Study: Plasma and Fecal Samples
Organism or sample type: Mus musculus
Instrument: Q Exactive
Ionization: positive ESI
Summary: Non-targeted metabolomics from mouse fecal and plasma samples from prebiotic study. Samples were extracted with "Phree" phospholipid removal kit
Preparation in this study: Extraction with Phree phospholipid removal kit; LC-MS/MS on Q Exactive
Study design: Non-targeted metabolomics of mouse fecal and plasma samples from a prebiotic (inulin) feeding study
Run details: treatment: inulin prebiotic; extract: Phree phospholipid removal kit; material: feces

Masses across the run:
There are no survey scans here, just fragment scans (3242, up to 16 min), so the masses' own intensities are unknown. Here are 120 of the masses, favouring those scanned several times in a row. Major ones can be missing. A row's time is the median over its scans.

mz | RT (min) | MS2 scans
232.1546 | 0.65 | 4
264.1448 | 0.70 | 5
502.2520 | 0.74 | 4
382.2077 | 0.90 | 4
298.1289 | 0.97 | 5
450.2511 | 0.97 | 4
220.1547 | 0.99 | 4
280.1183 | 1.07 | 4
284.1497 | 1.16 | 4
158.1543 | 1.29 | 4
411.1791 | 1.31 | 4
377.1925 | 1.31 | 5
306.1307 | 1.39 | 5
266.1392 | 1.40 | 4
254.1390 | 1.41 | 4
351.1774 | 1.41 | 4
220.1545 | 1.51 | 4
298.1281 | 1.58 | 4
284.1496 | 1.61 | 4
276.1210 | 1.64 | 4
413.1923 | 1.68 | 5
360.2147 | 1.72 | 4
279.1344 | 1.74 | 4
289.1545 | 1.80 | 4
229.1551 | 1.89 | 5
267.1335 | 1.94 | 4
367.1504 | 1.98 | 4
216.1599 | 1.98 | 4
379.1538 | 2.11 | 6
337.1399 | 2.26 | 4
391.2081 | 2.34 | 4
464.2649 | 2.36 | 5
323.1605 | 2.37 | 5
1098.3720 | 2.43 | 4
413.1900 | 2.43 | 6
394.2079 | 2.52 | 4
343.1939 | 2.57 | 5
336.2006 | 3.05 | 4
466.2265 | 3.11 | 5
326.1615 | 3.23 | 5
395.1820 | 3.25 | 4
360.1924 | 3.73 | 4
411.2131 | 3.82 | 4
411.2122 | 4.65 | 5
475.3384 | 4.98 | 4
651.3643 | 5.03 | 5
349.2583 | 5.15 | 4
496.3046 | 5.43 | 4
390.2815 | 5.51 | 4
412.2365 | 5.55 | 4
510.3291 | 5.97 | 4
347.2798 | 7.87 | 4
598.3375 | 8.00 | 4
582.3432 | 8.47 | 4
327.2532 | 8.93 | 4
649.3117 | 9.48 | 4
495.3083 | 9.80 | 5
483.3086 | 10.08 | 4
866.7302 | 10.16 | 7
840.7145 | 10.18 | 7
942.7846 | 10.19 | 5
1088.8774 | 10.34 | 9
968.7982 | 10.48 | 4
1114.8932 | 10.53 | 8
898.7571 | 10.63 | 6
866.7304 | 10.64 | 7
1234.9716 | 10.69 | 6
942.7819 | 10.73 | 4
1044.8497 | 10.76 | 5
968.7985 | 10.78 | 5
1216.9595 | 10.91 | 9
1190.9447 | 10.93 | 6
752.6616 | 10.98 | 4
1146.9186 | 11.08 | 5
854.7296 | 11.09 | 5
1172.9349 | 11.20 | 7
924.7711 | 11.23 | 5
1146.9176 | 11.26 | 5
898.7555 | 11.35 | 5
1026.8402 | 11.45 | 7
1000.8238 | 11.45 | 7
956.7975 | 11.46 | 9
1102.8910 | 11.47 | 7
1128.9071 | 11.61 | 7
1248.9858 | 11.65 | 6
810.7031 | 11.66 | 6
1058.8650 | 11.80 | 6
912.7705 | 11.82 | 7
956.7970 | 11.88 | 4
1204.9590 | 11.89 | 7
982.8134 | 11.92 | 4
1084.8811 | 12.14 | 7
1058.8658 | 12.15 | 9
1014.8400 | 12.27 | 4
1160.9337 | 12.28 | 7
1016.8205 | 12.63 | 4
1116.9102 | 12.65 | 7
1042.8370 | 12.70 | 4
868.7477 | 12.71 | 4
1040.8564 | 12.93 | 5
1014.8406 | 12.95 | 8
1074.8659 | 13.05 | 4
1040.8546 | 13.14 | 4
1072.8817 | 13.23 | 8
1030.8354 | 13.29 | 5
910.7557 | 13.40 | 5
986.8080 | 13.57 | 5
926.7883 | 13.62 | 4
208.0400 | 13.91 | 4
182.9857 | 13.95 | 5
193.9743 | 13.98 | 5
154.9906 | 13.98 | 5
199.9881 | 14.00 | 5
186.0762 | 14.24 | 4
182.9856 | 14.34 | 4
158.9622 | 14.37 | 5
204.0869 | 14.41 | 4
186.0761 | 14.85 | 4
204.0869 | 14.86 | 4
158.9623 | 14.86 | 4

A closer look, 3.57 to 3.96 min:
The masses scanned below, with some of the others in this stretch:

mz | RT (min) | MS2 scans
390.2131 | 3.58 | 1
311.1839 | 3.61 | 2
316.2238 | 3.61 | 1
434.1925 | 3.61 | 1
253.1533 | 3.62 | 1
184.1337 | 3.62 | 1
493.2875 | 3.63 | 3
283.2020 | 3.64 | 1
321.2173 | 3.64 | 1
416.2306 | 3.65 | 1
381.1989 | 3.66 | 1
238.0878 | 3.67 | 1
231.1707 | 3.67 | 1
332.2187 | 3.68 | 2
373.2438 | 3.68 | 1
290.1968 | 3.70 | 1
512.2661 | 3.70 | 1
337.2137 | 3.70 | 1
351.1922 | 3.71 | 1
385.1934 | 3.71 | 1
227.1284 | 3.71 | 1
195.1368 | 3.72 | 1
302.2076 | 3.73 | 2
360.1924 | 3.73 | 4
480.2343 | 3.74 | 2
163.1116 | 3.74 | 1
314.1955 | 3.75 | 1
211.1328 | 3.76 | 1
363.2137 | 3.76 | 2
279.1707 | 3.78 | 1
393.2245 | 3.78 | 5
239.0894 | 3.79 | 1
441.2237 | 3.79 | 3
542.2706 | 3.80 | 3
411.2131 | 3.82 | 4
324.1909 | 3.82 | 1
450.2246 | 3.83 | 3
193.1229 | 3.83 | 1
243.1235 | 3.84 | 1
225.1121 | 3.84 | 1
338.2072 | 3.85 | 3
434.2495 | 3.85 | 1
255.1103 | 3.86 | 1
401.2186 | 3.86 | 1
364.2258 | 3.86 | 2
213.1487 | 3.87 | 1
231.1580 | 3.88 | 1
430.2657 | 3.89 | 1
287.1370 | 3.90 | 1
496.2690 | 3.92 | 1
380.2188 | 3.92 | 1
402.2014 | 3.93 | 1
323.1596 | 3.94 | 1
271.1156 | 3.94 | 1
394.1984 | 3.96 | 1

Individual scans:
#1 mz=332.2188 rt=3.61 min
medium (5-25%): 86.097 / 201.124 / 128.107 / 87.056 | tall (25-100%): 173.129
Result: Likely formula C15H29N3O5 ([M+H]+, ion C15H30N3O5+). Likely class: Carboxylic acids and derivatives.
Chance of each structure for C15H29N3O5 [M+H]+: Ser-Ile-Ile, CCC(C)C(NC(=O)C(NC(=O)C(N)CO)C(C)CC)C(=O)O, p=16% | Ser-Ile-Leu, CCC(C)C(NC(=O)C(N)CO)C(=O)NC(CC(C)C)C(=O)O, p=10% | Ser-Leu-Leu, CC(C)CC(NC(=O)C(CC(C)C)NC(=O)C(N)CO)C(=O)O, p=4% | Ser-Leu-Ile, CCC(C)C(NC(=O)C(CC(C)C)NC(=O)C(N)CO)C(=O)O, p=4% | not listed, p=66%
Peak formulas, by exact mass: 201.124 = C9H17N2O3+ (loss of C6H13NO2) | 173.129 = C8H17N2O2+ (loss of C7H13NO3) | 128.107 = C7H14NO+ | 87.056 = C3H7N2O+ | 86.097 = C5H12N+

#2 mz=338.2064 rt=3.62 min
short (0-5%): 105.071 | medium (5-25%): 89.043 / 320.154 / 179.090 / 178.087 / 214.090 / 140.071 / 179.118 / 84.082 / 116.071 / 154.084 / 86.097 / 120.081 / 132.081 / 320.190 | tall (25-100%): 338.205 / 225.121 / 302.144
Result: Low-mass fragments fit 132.081 C9H10N+, 120.081 C8H10N+, 116.071 C5H10NO2+, 105.071 C8H9+, 86.097 C5H12N+, 84.082 C5H10N+. Possible markers: 120.081 (phenylalanine immonium), 86.097 (leucine or isoleucine immonium), 84.082 (lysine or pipecolate immonium).

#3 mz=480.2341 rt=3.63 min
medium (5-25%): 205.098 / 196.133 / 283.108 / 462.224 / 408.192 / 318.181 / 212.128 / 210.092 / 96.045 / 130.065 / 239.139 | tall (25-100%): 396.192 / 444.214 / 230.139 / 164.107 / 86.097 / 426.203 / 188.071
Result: Likely formula C23H33N3O8 ([M+H]+, ion C23H34N3O8+).
Chance of each structure for C23H33N3O8 [M+H]+: CC(C)CC(NCC(=O)C(O)C(O)C(O)CO)C(=O)NC(Cc1c[nH]c2ccccc12)C(=O)O (in silico), p=15% | CCC(C)C(NCC(=O)C(O)C(O)C(O)CO)C(=O)NC(Cc1c[nH]c2ccccc12)C(=O)O (in silico), p=4% | not listed, p=81%
Peak formulas, by exact mass: 462.224 = C23H32N3O7+ (loss of H2O) | 444.214 = C23H30N3O6+ (loss of 2 H2O) | 426.203 = C23H28N3O5+ (loss of 3 H2O) | 408.192 = C23H26N3O4+ | 396.192 = C22H26N3O4+ | 318.181 = C17H24N3O3+ (loss of C6H10O5) | 239.139 = C12H19N2O3+ | 230.139 = C11H20NO4+ | 212.128 = C11H18NO3+ | 210.092 = C14H12NO+ | 205.098 = C11H13N2O2+ | 196.133 = C11H18NO2+ | 188.071 = C11H10NO2+ | 164.107 = C10H14NO+ | 130.065 = C9H8N+ | 96.045 = C5H6NO+ | 86.097 = C5H12N+

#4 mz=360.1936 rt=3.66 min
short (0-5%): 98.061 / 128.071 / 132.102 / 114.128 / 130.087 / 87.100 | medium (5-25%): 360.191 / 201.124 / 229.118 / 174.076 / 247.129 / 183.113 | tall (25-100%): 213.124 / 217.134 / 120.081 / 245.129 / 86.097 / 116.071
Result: [M+H]+ of C19H25N3O4; probably Phe-Pro-Pro, NC(Cc1ccccc1)C(=O)N1CCCC1C(=O)N1CCCC1C(=O)O or a near isomer.
Peak formulas, by exact mass: 360.191 = C19H26N3O4+ precursor | 245.129 = C14H17N2O2+ (loss of C5H9NO2) | 229.118 = C10H17N2O4+ (loss of C9H9N) | 217.134 = C13H17N2O+ (loss of C6H9NO3) | 213.124 = C10H17N2O3+ (loss of C9H9NO) | 201.124 = C9H17N2O3+ (loss of C10H9NO) | 183.113 = C9H15N2O2+ (loss of C10H11NO2) | 174.076 = C7H12NO4+ (loss of C12H14N2) | 132.102 = C6H14NO2+ | 128.071 = C6H10NO2+ | 120.081 = C8H10N+ | 116.071 = C5H10NO2+ | 114.128 = C7H16N+ | 98.061 = C5H8NO+ | 86.097 = C5H12N+

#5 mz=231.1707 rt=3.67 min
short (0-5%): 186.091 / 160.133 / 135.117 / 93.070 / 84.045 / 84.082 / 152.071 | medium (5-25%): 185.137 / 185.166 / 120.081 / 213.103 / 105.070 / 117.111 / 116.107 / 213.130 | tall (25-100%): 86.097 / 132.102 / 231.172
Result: Likely formula C11H22N2O3 ([M+H]+, ion C11H23N2O3+). Likely class: Carboxylic acids and derivatives.
Chance of each structure for C11H22N2O3 [M+H]+: Leucylvaline, CC(C)CC(N)C(=O)NC(C(=O)O)C(C)C, p=6% | ValylIsoleucine, CCC(C)C(NC(=O)C(N)C(C)C)C(=O)O, p=4% | Valylleucine, CC(C)CC(NC(=O)C(N)C(C)C)C(=O)O, p=3% | 2-(5-aminopentanoylamino)-4-methylpentanoic acid, CC(C)CC(NC(=O)CCCCN)C(=O)O, p=3% | not listed, p=84%
Peak formulas, by exact mass: 231.172 = C11H23N2O3+ precursor | 185.166 = C10H21N2O+ (loss of CH2O2) | 132.102 = C6H14NO2+ (loss of C5H9NO) | 120.081 = C8H10N+ | 116.107 = C6H14NO+ (loss of C5H9NO2) | 105.070 = C8H9+ | 86.097 = C5H12N+ (loss of C6H11NO3)

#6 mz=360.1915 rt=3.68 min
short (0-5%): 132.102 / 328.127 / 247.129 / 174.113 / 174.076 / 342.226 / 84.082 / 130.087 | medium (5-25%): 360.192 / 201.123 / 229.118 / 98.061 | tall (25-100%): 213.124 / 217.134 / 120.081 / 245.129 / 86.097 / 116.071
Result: [M+H]+ of C19H25N3O4; probably Phe-Pro-Pro, NC(Cc1ccccc1)C(=O)N1CCCC1C(=O)N1CCCC1C(=O)O or a near isomer.
Peak formulas, by exact mass: 360.192 = C19H26N3O4+ precursor | 245.129 = C14H17N2O2+ (loss of C5H9NO2) | 229.118 = C10H17N2O4+ (loss of C9H9N) | 217.134 = C13H17N2O+ (loss of C6H9NO3) | 213.124 = C10H17N2O3+ (loss of C9H9NO) | 201.123 = C9H17N2O3+ (loss of C10H9NO) | 132.102 = C6H14NO2+ | 120.081 = C8H10N+ | 116.071 = C5H10NO2+ | 98.061 = C5H8NO+ | 86.097 = C5H12N+

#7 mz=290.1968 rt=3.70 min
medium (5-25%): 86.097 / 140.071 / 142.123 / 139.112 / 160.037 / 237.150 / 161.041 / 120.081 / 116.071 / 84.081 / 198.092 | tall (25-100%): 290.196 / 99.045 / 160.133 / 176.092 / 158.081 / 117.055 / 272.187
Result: Ion formula C14H28NO5+; adduct and structure open.
Peak formulas, by exact mass: 290.196 = C14H28NO5+ precursor | 272.187 = C14H26NO4+ (loss of H2O) | 237.150 = C14H21O3+ (loss of 2 H2O + NH3) | 176.092 = C7H14NO4+ (loss of C7H14O) | 160.133 = C8H18NO2+ (loss of C6H10O3) | 158.081 = C7H12NO3+ (loss of C7H16O2) | 142.123 = C8H16NO+ (loss of C6H12O4) | 140.071 = C7H10NO2+ | 139.112 = C9H15O+ (loss of C5H13NO4) | 120.081 = C8H10N+ | 117.055 = C5H9O3+ (loss of C9H19NO2) | 116.071 = C5H10NO2+ (loss of C9H18O3) | 99.045 = C5H7O2+ (loss of C9H21NO3) | 86.097 = C5H12N+ | 84.081 = C5H10N+

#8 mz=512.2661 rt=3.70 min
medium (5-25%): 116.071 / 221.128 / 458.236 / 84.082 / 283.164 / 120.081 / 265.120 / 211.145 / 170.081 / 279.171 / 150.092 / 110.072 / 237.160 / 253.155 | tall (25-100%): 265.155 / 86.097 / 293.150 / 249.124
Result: Precursor loses 3 H2O to 458.236. Low-mass fragments fit 170.081 C8H12NO3+, 150.092 C9H12NO+, 120.081 C8H10N+, 116.071 C5H10NO2+, 86.097 C5H12N+, 84.082 C5H10N+. Possible markers: 120.081 (phenylalanine immonium), 86.097 (leucine or isoleucine immonium), 84.082 (lysine or pipecolate immonium).

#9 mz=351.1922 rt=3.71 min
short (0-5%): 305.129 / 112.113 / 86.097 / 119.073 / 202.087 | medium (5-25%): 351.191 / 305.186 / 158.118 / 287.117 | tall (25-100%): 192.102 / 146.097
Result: Likely formula C18H26N2O5 ([M+H]+, ion C18H27N2O5+). Likely class: Carboxylic acids and derivatives.
Chance of each structure for C18H26N2O5 [M+H]+: CC(C)CC(NC(=O)C(C)NC(Cc1ccccc1)C(=O)O)C(=O)O (in silico), p=7% | CCC(C)C(NC(=O)C(C)NC(Cc1ccccc1)C(=O)O)C(=O)O (in silico), p=6% | not listed, p=87%
Peak formulas, by exact mass: 351.191 = C18H27N2O5+ precursor | 305.186 = C17H25N2O3+ (loss of CH2O2) | 192.102 = C11H14NO2+ (loss of C7H13NO3) | 158.118 = C8H16NO2+ (loss of C10H11NO3) | 146.097 = C10H12N+ | 112.113 = C7H14N+

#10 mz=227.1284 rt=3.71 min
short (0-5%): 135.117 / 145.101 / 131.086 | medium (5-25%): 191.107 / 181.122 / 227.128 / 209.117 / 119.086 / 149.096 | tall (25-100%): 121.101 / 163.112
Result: Ion formula C12H19O4+; adduct and structure open.
Peak formulas, by exact mass: 227.128 = C12H19O4+ precursor | 209.117 = C12H17O3+ (loss of H2O) | 191.107 = C12H15O2+ (loss of 2 H2O) | 181.122 = C11H17O2+ (loss of CH2O2) | 163.112 = C11H15O+ (loss of CH2O2 + H2O) | 149.096 = C10H13O+ (loss of C2H6O3) | 145.101 = C11H13+ | 135.117 = C10H15+ (loss of C2H4O4) | 121.101 = C9H13+ (loss of C3H6O4) | 119.086 = C9H11+ (loss of C3H8O4)

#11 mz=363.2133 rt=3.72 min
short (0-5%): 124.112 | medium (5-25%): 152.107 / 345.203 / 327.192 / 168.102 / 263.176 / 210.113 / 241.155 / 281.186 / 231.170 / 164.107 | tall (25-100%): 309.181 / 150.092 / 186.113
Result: Likely formula C16H30N2O7 ([M+H]+, ion C16H31N2O7+).
Peak formulas, by exact mass: 345.203 = C16H29N2O6+ (loss of H2O) | 327.192 = C16H27N2O5+ (loss of 2 H2O) | 309.181 = C16H25N2O4+ (loss of 3 H2O) | 281.186 = C15H25N2O3+ | 263.176 = C15H23N2O2+ | 241.155 = C12H21N2O3+ (loss of C4H10O4) | 231.170 = C11H23N2O3+ (loss of C5H8O4) | 186.113 = C9H16NO3+ (loss of C7H15NO4) | 168.102 = C9H14NO2+ (loss of C7H17NO5) | 164.107 = C10H14NO+ | 152.107 = C9H14NO+ | 150.092 = C9H12NO+

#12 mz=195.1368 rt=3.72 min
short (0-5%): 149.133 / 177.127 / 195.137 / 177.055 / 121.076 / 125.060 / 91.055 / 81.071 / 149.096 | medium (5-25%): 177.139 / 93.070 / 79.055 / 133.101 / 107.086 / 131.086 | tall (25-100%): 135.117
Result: Low-mass fragments fit 135.117 C10H15+, 133.101 C10H13+, 107.086 C8H11+, 93.070 C7H9+, 79.055 C6H7+.

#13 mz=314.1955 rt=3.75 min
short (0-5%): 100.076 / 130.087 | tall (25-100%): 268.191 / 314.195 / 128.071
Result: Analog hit: a known compound | CCC=CCCCNC(CCCC(=O)O)C(=O)O | [M+H]+ | delta +56.0262 | +C3H4O. So [M+H]+ of C16H27NO5. The link is tentative.
Peak formulas, by exact mass: 314.195 = C16H28NO5+ precursor | 268.191 = C15H26NO3+ (loss of CH2O2) | 130.087 = C6H12NO2+ (loss of C10H16O3) | 128.071 = C6H10NO2+ (loss of C10H18O3)

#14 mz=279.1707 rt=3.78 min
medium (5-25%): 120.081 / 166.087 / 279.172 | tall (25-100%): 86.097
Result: Ion formula C15H23N2O3+; adduct and structure open.
Peak formulas, by exact mass: 279.172 = C15H23N2O3+ precursor | 166.087 = C9H12NO2+ (loss of C6H11NO) | 120.081 = C8H10N+ (loss of C7H13NO3) | 86.097 = C5H12N+ (loss of C10H11NO3)

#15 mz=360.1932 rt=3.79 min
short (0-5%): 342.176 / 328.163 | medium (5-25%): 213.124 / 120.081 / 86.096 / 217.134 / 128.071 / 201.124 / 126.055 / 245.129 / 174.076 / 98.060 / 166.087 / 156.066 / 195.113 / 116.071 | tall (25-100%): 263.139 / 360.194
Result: [M+H]+ of C19H25N3O4; probably Pro-Pro-Phe, O=C(O)C(Cc1ccccc1)NC(=O)C1CCCN1C(=O)C1CCCN1 or a near isomer. Likely class: Polypeptides.
Peak formulas, by exact mass: 360.194 = C19H26N3O4+ precursor | 263.139 = C14H19N2O3+ (loss of C5H7NO) | 245.129 = C14H17N2O2+ (loss of C5H9NO2) | 217.134 = C13H17N2O+ (loss of C6H9NO3) | 213.124 = C10H17N2O3+ (loss of C9H9NO) | 201.124 = C9H17N2O3+ (loss of C10H9NO) | 195.113 = C10H15N2O2+ (loss of C9H11NO2) | 174.076 = C7H12NO4+ (loss of C12H14N2) | 166.087 = C9H12NO2+ (loss of C10H14N2O2) | 156.066 = C7H10NO3+ | 128.071 = C6H10NO2+ | 126.055 = C6H8NO2+ | 120.081 = C8H10N+ | 116.071 = C5H10NO2+ | 98.060 = C5H8NO+ | 86.096 = C5H12N+

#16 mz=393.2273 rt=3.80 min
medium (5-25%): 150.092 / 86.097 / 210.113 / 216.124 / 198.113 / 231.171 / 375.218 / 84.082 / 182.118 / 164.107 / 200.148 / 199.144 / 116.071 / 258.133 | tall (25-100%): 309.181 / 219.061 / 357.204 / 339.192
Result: Precursor loses H2O to 375.218. Low-mass fragments fit 164.107 C10H14NO+, 150.092 C9H12NO+, 116.071 C5H10NO2+, 86.097 C5H12N+, 84.082 C5H10N+. Possible markers: 86.097 (leucine or isoleucine immonium).

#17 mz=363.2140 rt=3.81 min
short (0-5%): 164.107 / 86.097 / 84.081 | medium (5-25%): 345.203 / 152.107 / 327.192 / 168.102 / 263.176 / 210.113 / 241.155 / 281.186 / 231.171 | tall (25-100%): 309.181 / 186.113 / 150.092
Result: Likely formula C16H30N2O7 ([M+H]+, ion C16H31N2O7+).
Peak formulas, by exact mass: 345.203 = C16H29N2O6+ (loss of H2O) | 327.192 = C16H27N2O5+ (loss of 2 H2O) | 309.181 = C16H25N2O4+ (loss of 3 H2O) | 281.186 = C15H25N2O3+ | 263.176 = C15H23N2O2+ | 241.155 = C12H21N2O3+ (loss of C4H10O4) | 231.171 = C11H23N2O3+ (loss of C5H8O4) | 186.113 = C9H16NO3+ (loss of C7H15NO4) | 168.102 = C9H14NO2+ (loss of C7H17NO5) | 164.107 = C10H14NO+ | 152.107 = C9H14NO+ | 150.092 = C9H12NO+ | 86.097 = C5H12N+

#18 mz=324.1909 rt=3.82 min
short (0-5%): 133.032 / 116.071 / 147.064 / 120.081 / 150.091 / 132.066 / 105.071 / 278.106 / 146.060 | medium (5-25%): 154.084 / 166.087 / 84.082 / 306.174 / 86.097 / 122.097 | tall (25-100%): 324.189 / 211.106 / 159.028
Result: Low-mass fragments fit 132.066 C5H10NO3+, 122.097 C8H12N+, 120.081 C8H10N+, 116.071 C5H10NO2+, 105.071 C8H9+, 86.097 C5H12N+, 84.082 C5H10N+. Possible markers: 84.082 (lysine or pipecolate immonium).

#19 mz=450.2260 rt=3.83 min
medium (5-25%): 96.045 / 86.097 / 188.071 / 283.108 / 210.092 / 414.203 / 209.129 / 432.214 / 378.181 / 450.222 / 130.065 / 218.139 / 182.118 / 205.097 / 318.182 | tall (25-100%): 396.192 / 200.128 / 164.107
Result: Likely formula C22H31N3O7 ([M+H]+, ion C22H32N3O7+).
Peak formulas, by exact mass: 450.222 = C22H32N3O7+ precursor | 432.214 = C22H30N3O6+ (loss of H2O) | 414.203 = C22H28N3O5+ (loss of 2 H2O) | 396.192 = C22H26N3O4+ (loss of 3 H2O) | 378.181 = C22H24N3O3+ | 318.182 = C17H24N3O3+ (loss of C5H8O4) | 218.139 = C10H20NO4+ | 210.092 = C14H12NO+ | 209.129 = C11H17N2O2+ | 205.097 = C11H13N2O2+ | 200.128 = C10H18NO3+ | 188.071 = C11H10NO2+ | 182.118 = C10H16NO2+ | 164.107 = C10H14NO+ | 130.065 = C9H8N+ | 96.045 = C5H6NO+ | 86.097 = C5H12N+

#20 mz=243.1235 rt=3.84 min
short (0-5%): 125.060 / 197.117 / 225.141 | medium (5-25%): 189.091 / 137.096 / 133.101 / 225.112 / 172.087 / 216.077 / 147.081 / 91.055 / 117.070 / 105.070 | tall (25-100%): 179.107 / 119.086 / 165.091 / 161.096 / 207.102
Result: Likely formula C12H18O5 ([M+H]+, ion C12H19O5+).
Peak formulas, by exact mass: 225.112 = C12H17O4+ (loss of H2O) | 207.102 = C12H15O3+ (loss of 2 H2O) | 197.117 = C11H17O3+ (loss of CH2O2) | 189.091 = C12H13O2+ (loss of 3 H2O) | 179.107 = C11H15O2+ (loss of CH2O2 + H2O) | 165.091 = C10H13O2+ (loss of C2H6O3) | 161.096 = C11H13O+ | 147.081 = C10H11O+ | 137.096 = C9H13O+ (loss of C3H6O4) | 133.101 = C10H13+ (loss of C2H6O5) | 125.060 = C7H9O2+ (loss of C5H10O3) | 119.086 = C9H11+ (loss of C3H8O5) | 117.070 = C9H9+ | 105.070 = C8H9+ (loss of C4H10O5) | 91.055 = C7H7+ (loss of C5H12O5)

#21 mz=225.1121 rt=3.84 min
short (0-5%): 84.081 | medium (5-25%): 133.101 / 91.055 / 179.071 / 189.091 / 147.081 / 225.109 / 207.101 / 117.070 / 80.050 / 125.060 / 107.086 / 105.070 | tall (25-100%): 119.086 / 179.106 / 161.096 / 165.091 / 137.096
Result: Appears at about the same time as scan 20, and together they fit one molecule, C12H18O5, as [M+H]+ there and [M+H-H2O]+ here. The ion is then C12H17O4+.
Peak formulas, by exact mass: 189.091 = C12H13O2+ (loss of 2 H2O) | 179.106 = C11H15O2+ (loss of CH2O2) | 179.071 = C10H11O3+ (loss of C2H6O) | 165.091 = C10H13O2+ (loss of C2H4O2) | 161.096 = C11H13O+ (loss of CH2O2 + H2O) | 147.081 = C10H11O+ (loss of C2H6O3) | 137.096 = C9H13O+ (loss of C3H4O3) | 133.101 = C10H13+ (loss of C2H4O4) | 125.060 = C7H9O2+ (loss of C5H8O2) | 119.086 = C9H11+ (loss of C3H6O4) | 117.070 = C9H9+ (loss of C3H8O4) | 107.086 = C8H11+ (loss of C4H6O4) | 105.070 = C8H9+ (loss of C4H8O4) | 91.055 = C7H7+ (loss of C5H10O4)

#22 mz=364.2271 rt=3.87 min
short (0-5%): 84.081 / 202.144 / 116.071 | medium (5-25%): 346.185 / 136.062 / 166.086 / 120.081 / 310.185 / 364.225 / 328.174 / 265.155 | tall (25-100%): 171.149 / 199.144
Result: Low-mass fragments fit 136.062 C5H6N5+, 120.081 C8H10N+. Possible markers: 136.062 (protonated adenine).

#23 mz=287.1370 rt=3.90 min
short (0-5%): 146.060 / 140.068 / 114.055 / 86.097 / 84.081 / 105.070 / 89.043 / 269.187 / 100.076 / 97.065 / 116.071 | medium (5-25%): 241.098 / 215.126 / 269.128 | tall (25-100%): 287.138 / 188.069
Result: Likely formula C14H20N2O3 ([M+Na]+, ion C14H20N2NaO3+). Likely class: Carboxylic acids and derivatives.
Peak formulas, by exact mass: 287.138 = C14H20N2NaO3+ precursor | 188.069 = C9H11NNaO2+ (loss of C5H9NO) | 146.060 = C9H8NO+ (loss of C5H12NNaO2) | 140.068 = C5H11NNaO2+ (loss of C9H9NO) | 114.055 = C5H8NO2+ (loss of C9H12NNaO) | 105.070 = C8H9+ (loss of C6H11N2NaO3) | 86.097 = C5H12N+ | 84.081 = C5H10N+

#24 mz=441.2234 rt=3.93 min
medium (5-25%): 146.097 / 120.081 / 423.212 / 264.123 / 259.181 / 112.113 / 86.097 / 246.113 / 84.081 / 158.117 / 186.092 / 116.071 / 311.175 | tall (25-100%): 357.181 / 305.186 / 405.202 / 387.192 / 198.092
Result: Likely formula C21H32N2O8 ([M+H]+, ion C21H33N2O8+).
Peak formulas, by exact mass: 423.212 = C21H31N2O7+ (loss of H2O) | 405.202 = C21H29N2O6+ (loss of 2 H2O) | 387.192 = C21H27N2O5+ (loss of 3 H2O) | 357.181 = C20H25N2O4+ | 311.175 = C19H23N2O2+ | 305.186 = C17H25N2O3+ (loss of C4H8O5) | 264.123 = C14H18NO4+ (loss of C7H15NO4) | 259.181 = C16H23N2O+ (loss of C5H10O7) | 246.113 = C14H16NO3+ (loss of C7H17NO5) | 198.092 = C13H12NO+ | 186.092 = C12H12NO+ | 158.117 = C8H16NO2+ | 146.097 = C10H12N+ | 120.081 = C8H10N+ | 116.071 = C5H10NO2+ | 112.113 = C7H14N+ | 86.097 = C5H12N+ | 84.081 = C5H10N+

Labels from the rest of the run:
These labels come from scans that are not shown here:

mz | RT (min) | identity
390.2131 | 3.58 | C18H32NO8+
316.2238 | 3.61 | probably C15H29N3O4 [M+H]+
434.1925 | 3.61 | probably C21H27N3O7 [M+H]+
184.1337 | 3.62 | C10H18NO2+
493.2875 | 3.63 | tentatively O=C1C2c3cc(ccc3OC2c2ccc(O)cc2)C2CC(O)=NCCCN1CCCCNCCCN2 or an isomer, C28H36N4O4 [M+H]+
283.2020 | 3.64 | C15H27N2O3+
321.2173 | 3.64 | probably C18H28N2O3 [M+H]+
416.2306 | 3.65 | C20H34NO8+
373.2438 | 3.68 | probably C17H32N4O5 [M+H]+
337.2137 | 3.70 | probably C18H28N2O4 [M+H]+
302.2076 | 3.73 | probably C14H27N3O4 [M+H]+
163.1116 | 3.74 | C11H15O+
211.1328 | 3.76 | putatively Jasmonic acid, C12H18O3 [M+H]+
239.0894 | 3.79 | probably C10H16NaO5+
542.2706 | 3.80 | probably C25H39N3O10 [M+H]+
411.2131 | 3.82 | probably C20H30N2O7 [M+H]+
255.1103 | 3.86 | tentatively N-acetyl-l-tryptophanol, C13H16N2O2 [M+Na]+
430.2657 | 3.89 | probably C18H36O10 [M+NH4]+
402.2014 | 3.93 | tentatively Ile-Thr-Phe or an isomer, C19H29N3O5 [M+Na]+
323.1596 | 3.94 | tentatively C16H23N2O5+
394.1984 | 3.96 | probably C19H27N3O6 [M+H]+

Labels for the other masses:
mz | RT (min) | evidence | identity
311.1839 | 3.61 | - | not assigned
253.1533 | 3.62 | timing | probably [M+Na]+ of the molecule that gives 231.1707 (C11H22N2O3)
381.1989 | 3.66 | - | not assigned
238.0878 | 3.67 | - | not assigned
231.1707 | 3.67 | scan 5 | probably C11H22N2O3 [M+H]+
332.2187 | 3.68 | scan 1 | probably C15H29N3O5 [M+H]+
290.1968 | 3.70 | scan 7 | C14H28NO5+
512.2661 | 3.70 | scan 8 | not assigned
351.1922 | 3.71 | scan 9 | probably C18H26N2O5 [M+H]+
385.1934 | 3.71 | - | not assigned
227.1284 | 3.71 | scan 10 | C12H19O4+
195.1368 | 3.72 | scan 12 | not assigned
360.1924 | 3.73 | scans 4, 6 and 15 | likely Phe-Pro-Pro or an isomer, C19H25N3O4 [M+H]+
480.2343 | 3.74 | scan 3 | probably C23H33N3O8 [M+H]+
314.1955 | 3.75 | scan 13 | probably C16H27NO5 [M+H]+
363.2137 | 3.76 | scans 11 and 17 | probably C16H30N2O7 [M+H]+
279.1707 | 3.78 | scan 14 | C15H23N2O3+
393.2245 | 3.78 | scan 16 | not assigned
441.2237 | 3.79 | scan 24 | probably C21H32N2O8 [M+H]+
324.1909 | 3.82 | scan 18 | not assigned
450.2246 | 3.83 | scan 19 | probably C22H31N3O7 [M+H]+
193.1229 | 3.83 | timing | probably [M+H-H2O]+ of the molecule that gives 211.1328 (putatively Jasmonic acid)
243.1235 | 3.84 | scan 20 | probably C12H18O5 [M+H]+
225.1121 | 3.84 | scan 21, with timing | probably [M+H-H2O]+ of the molecule that gives 243.1235 (C12H18O5)
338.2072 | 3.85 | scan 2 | not assigned
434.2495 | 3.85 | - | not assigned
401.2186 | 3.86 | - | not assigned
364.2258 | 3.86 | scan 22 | not assigned
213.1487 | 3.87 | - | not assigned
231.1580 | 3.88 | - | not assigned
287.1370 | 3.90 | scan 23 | probably C14H20N2O3 [M+Na]+
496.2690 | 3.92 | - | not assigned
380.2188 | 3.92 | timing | probably [M+H]+ of the molecule that gives 402.2014 (tentatively Ile-Thr-Phe or an isomer)
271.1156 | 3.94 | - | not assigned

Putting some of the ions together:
- At 3.67 min, 2 masses probably come from one molecule, C11H22N2O3: 231.1707 [M+H]+ and 253.1533 [M+Na]+.
- At 3.76 min, 2 masses probably come from one molecule, putatively Jasmonic acid (C12H18O3): 211.1328 [M+H]+ and 193.1229 [M+H-H2O]+.
- At 3.84 min, 2 masses probably come from one molecule, C12H18O5: 243.1235 [M+H]+ and 225.1121 [M+H-H2O]+.
- At 3.93 min, 2 masses probably come from one molecule, tentatively Ile-Thr-Phe or an isomer (C19H29N3O5): 402.2014 [M+Na]+ and 380.2188 [M+H]+.